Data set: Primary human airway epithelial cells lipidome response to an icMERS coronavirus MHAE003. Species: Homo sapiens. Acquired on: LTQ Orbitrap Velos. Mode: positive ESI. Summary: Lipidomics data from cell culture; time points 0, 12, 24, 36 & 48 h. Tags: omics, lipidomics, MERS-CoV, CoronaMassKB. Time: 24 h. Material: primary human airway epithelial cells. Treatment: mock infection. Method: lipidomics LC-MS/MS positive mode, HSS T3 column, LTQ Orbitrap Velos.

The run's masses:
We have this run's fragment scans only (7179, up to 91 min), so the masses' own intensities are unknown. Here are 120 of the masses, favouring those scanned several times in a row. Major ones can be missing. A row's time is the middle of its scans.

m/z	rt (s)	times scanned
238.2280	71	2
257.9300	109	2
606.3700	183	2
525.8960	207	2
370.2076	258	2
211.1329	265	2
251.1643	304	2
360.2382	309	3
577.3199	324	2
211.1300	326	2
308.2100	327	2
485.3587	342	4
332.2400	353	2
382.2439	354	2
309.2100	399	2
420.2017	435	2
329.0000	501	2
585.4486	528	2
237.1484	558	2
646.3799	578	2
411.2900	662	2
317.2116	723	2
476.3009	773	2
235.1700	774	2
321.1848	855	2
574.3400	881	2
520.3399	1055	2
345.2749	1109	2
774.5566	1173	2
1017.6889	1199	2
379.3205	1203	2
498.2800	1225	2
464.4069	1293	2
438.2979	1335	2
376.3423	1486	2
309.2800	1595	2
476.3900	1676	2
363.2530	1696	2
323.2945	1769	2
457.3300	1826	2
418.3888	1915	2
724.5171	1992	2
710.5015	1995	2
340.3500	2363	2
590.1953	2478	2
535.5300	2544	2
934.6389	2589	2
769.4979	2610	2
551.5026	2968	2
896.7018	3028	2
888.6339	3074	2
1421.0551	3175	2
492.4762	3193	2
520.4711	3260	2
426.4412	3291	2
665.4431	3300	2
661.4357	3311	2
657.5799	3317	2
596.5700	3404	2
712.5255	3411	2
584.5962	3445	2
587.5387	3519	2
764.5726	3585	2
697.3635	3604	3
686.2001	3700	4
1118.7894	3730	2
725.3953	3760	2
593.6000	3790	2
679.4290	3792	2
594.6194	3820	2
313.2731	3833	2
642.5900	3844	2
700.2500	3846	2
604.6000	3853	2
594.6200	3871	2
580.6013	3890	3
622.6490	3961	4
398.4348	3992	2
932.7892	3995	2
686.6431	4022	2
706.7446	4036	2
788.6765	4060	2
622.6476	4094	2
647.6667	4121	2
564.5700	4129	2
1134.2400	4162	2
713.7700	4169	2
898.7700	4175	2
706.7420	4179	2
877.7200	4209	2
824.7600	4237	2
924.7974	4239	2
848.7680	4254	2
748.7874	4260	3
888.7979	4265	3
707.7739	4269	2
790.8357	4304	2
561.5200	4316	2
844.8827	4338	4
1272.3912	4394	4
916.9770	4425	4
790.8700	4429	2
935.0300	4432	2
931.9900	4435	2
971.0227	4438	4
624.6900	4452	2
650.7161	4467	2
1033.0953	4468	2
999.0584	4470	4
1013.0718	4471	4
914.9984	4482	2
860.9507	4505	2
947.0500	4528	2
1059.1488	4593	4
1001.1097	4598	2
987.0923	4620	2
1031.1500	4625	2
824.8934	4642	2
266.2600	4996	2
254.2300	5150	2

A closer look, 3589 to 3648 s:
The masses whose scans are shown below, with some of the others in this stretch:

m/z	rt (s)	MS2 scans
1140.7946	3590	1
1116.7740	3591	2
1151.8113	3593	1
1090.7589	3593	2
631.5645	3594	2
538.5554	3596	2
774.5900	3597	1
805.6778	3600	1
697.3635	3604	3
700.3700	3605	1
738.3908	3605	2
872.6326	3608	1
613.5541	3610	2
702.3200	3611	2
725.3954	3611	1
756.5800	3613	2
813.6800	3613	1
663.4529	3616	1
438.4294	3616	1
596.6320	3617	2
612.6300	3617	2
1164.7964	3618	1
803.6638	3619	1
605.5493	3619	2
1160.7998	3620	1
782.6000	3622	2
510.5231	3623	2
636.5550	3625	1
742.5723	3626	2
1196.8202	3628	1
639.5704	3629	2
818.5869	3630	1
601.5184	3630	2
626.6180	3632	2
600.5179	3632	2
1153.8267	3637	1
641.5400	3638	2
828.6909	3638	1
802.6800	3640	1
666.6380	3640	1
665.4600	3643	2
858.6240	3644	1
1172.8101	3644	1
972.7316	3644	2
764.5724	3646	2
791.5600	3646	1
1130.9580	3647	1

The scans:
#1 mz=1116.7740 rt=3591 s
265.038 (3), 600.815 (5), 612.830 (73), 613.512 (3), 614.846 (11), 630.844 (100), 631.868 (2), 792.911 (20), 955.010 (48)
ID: Best ion formula, uncertain: C60H110NO17+. A better scan would help confirm this. Much of the strong signal is not assigned to this ion.

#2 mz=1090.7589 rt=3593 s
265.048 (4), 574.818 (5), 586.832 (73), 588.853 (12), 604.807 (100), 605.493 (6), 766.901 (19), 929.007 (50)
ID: The ion is C58H108NO17+. A better scan would help confirm this. Much of the strong signal is not assigned to this ion.

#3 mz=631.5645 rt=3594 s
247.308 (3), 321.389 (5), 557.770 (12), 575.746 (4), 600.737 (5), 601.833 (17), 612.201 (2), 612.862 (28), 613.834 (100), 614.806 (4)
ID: Likely inorganic or metal-containing ion. A better scan would help confirm this. (p = 0.78)

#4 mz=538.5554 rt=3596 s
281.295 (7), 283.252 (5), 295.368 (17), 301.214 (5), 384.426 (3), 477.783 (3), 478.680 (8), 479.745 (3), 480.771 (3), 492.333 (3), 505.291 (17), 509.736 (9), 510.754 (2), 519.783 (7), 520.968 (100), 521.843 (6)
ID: The ion is C35H72NO2+. A better scan would help confirm this.

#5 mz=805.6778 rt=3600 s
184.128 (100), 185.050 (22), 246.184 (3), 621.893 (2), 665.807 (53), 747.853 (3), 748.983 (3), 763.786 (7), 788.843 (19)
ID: Best ion formula, uncertain: C45H94N2O7P+. A better scan would help confirm this. Much of the strong signal is not assigned to this ion.

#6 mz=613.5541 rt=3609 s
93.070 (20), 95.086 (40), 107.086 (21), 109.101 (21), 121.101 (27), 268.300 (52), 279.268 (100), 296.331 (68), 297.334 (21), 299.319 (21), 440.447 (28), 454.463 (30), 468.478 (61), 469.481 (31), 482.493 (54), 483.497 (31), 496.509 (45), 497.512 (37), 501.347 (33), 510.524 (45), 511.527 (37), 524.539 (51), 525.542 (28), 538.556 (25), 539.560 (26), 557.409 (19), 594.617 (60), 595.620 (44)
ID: Fragments with one fitting formula: 121.101 C9H13+, 109.101 C8H13+, 107.086 C8H11+, 95.086 C7H11+, 93.070 C7H9+.

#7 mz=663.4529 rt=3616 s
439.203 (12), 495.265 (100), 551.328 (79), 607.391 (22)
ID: [M+H]+ of C42H63O4P, probably Tris(2,4-di-tert-butylphenyl)phosphate, CC(C)(C)c1ccc(OP(=O)(Oc2ccc(C(C)(C)C)cc2C(C)(C)C)Oc2ccc(C(C)(C)C)cc2C(C)(C)C)c(C(C)(C)C)c1. (p = 0.80). Likely class: Organic phosphoric acids and derivatives.
Annotated peaks:
  607.391: C38H56O4P+ (C4H8 lost)
  551.328: C34H48O4P+
  495.265: C30H40O4P+
  439.203: C26H32O4P+
Possible structures for C42H63O4P [M+H]+ (probability):
  Tris(2,4-di-tert-butylphenyl)phosphate, CC(C)(C)c1ccc(OP(=O)(Oc2ccc(C(C)(C)C)cc2C(C)(C)C)Oc2ccc(C(C)(C)C)cc2C(C)(C)C)c(C(C)(C)C)c1 (0.80)
  tris(3,5-ditert-butylphenyl) phosphate, CC(C)(C)c1cc(OP(=O)(Oc2cc(C(C)(C)C)cc(C(C)(C)C)c2)Oc2cc(C(C)(C)C)cc(C(C)(C)C)c2)cc(C(C)(C)C)c1 (0.04)
  something else (0.16)

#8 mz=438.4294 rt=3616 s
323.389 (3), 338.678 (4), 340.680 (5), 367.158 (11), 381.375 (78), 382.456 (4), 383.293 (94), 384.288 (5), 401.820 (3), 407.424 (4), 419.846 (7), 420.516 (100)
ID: Best ion formula, uncertain: C28H56NO2+. A better scan would help confirm this. Much of the strong signal is not assigned to this ion.

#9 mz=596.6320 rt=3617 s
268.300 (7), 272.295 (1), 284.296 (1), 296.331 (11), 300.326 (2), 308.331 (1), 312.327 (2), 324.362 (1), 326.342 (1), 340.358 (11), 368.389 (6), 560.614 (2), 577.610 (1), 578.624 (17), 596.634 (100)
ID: C39H82NO2+; most likely C39H81NO2 as [M+H]+. No structure assigned. (p = 0.84).
Annotated peaks:
  596.634: precursor
  578.624: C39H80NO+ (H2O lost)
  560.614: C39H78N+ (2 H2O lost)
  368.389: C24H50NO+
  340.358: C22H46NO+
  326.342: C21H44NO+
  324.362: C22H46N+
  312.327: C20H42NO+
  300.326: C19H42NO+
  296.331: C20H42N+
  284.296: C18H38NO+
  272.295: C17H38NO+
  268.300: C18H38N+

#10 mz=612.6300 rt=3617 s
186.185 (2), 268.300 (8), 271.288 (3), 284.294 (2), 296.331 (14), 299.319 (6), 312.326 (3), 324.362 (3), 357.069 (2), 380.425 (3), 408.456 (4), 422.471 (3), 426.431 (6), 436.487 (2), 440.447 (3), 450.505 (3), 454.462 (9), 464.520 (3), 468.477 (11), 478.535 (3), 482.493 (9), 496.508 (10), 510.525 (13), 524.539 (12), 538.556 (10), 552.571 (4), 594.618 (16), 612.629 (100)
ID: Mass differences fit H2O to 594.618. Tentative formulas, best first: C39H82NO3+ 0.88. Top candidate: [M+H]+ of C39H81NO3. If C39H82NO3+: peaks explained: 594.618 C39H80NO2+, 552.571 C36H74NO2+, 538.556 C35H72NO2+, 524.539 C34H70NO2+, 510.525 C33H68NO2+, 496.508 C32H66NO2+, 482.493 C31H64NO2+, 478.535 C33H68N+, 468.477 C30H62NO2+, 464.520 C32H66N+, 454.462 C29H60NO2+, 450.505 C31H64N+, 440.447 C28H58NO2+, 436.487 C30H62N+, 426.431 C27H56NO2+, 422.471 C29H60N+, 408.456 C28H58N+, 380.425 C26H54N+, 324.362 C22H46N+, 312.326 C20H42NO+, 296.331 C20H42N+, 284.294 C18H38NO+, 268.300 C18H38N+, 186.185 C11H24NO+.

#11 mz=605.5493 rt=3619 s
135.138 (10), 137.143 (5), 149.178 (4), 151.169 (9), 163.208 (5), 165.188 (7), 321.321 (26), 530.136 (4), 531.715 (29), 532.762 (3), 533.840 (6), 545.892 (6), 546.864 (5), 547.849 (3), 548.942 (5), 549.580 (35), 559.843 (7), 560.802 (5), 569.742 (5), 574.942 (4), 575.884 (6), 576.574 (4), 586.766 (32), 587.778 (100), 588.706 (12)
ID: The ion is C39H73O4+. A better scan would help confirm this.

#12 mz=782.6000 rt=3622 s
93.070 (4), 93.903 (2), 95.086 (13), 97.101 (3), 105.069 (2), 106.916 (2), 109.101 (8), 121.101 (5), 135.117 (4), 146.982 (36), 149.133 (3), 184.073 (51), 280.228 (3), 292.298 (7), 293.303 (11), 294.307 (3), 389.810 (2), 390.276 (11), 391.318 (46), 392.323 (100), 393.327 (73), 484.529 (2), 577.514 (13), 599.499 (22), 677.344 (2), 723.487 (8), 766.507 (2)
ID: Fragments with one fitting formula: 121.101 C9H13+, 109.101 C8H13+, 95.086 C7H11+.

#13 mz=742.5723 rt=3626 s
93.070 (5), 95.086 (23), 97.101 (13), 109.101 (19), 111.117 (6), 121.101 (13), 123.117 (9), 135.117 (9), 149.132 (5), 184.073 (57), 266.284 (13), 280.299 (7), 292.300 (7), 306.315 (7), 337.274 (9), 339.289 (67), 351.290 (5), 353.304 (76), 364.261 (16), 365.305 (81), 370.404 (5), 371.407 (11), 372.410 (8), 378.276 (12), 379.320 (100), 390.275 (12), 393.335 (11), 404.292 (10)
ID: The ion is C42H81NO7P+. (p = 0.96). Likely class: Glycerophospholipids.
Annotated peaks:
  404.292: C21H43NO4P+
  393.335: C25H45O3+
  390.275: C20H41NO4P+
  379.320: C24H43O3+
  378.276: C19H41NO4P+
  370.404: C24H52NO+
  365.305: C23H41O3+
  364.261: C18H39NO4P+
  353.304: C22H41O3+
  351.290: C22H39O3+
  339.289: C21H39O3+
  337.274: C21H37O3+
  306.315: C21H40N+
  292.300: C20H38N+
  280.299: C19H38N+
  266.284: C18H36N+
  184.073: C5H15NO4P+
  149.132: C11H17+
  135.117: C10H15+
  123.117: C9H15+
  121.101: C9H13+
  111.117: C8H15+
  109.101: C8H13+
  97.101: C7H13+
  95.086: C7H11+
  93.070: C7H9+

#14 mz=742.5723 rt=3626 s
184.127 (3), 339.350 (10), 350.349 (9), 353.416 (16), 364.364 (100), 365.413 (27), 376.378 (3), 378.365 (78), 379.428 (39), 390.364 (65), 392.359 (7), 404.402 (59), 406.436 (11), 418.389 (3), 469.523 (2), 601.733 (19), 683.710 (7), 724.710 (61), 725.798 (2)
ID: The ion is C42H81NO7P+. A better scan would help confirm this. Much of the strong signal is not assigned to this ion.

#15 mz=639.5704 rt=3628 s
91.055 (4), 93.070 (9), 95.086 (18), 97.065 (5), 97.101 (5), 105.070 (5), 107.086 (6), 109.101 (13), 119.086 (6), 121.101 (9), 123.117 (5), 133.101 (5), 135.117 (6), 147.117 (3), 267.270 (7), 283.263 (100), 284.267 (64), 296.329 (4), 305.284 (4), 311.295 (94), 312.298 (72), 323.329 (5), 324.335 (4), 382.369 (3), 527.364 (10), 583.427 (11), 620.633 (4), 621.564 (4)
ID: Likely inorganic or metal-containing ion. A better scan would help confirm this. (p = 0.77)

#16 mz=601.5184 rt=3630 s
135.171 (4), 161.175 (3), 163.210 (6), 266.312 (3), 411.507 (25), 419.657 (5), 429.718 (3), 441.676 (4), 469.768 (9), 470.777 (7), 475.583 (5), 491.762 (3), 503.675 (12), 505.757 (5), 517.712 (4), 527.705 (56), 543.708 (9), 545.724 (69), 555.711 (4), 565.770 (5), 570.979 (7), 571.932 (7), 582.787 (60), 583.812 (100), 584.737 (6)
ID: The ion is C39H69O4+. A better scan would help confirm this. Much of the strong signal is not assigned to this ion.

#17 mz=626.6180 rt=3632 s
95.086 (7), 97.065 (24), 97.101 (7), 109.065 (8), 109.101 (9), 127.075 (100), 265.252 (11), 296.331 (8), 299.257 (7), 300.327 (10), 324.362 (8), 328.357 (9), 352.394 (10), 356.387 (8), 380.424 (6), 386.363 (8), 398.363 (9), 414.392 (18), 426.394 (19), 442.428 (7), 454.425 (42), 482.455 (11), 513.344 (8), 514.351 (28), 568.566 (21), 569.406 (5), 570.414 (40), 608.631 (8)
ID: Fragments with one fitting formula: 109.101 C8H13+, 97.101 C7H13+, 95.086 C7H11+.

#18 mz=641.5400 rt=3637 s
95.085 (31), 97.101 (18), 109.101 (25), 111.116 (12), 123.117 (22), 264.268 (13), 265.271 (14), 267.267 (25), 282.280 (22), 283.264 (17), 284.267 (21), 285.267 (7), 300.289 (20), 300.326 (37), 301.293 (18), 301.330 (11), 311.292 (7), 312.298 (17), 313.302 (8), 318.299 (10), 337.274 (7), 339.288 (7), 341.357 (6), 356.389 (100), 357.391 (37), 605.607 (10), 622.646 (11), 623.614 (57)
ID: Likely inorganic or metal-containing ion. A better scan would help confirm this. (p = 0.77)

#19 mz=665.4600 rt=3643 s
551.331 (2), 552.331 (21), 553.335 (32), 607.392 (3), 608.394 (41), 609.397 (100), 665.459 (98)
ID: Mass differences fit C4H8 to 609.397. Tentative formulas, best first: C38H65O9+ 0.45.

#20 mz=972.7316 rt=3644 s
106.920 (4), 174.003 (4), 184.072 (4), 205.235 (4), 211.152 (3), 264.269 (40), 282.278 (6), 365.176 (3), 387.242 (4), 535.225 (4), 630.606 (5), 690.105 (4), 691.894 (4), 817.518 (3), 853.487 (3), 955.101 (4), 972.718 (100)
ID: Probably Hex2Cer 42:2;O2, C54H101NO13, as [M+H]+. (p = 0.84).
Annotated peaks:
  630.606: C38H80NO5+
  387.242: C23H33NO4+•
  365.176: C23H25O4+
  282.278: C18H36NO+
  264.269: C18H34N+
  174.003: C5H4NO6+

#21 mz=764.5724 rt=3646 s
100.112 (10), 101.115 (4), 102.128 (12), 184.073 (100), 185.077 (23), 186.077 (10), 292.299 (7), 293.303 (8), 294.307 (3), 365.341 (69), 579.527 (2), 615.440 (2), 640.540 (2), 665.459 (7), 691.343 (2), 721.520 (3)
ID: Fragments with one fitting formula: 102.128 C6H16N+, 100.112 C6H14N+.

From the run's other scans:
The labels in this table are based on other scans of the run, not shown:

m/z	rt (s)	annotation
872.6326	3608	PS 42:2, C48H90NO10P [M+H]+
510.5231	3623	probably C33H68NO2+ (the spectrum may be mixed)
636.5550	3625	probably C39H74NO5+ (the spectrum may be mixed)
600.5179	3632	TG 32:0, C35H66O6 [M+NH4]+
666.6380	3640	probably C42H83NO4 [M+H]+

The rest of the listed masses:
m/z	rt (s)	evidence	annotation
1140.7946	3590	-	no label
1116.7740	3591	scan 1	tentatively C60H110NO17+ (the spectrum may be mixed)
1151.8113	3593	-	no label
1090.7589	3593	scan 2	probably C58H108NO17+ (the spectrum may be mixed)
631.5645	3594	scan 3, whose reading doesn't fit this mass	no label
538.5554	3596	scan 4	probably C35H72NO2+
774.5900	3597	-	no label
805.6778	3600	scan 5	tentatively C45H94N2O7P+ (the spectrum may be mixed)
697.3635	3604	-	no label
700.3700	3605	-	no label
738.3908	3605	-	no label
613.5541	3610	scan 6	no label
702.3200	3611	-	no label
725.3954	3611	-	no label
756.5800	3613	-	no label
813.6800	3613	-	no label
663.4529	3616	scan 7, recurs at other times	likely Tris(2,4-di-tert-butylphenyl)phosphate, C42H63O4P [M+H]+, usually a lab contaminant (perhaps background, or a peak's tail)
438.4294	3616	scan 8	tentatively C28H56NO2+ (the spectrum may be mixed)
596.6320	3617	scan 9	probably C39H81NO2 [M+H]+
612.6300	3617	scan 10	no label
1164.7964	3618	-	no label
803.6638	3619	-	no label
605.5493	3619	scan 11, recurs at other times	probably C39H73O4+ (perhaps background, or a peak's tail)
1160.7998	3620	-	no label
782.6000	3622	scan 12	no label
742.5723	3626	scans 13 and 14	C42H81NO7P+
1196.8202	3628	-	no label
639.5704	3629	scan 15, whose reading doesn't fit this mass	no label
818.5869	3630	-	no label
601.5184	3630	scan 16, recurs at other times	probably C39H69O4+ (the spectrum may be mixed) (perhaps background, or a peak's tail)
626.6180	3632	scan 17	no label
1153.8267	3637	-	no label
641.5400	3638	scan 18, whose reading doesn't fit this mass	no label
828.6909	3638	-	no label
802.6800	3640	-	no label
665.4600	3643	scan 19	no label
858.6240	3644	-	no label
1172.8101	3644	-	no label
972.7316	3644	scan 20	likely Hex2Cer 42:2;O2, C54H101NO13 [M+H]+
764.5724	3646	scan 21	no label
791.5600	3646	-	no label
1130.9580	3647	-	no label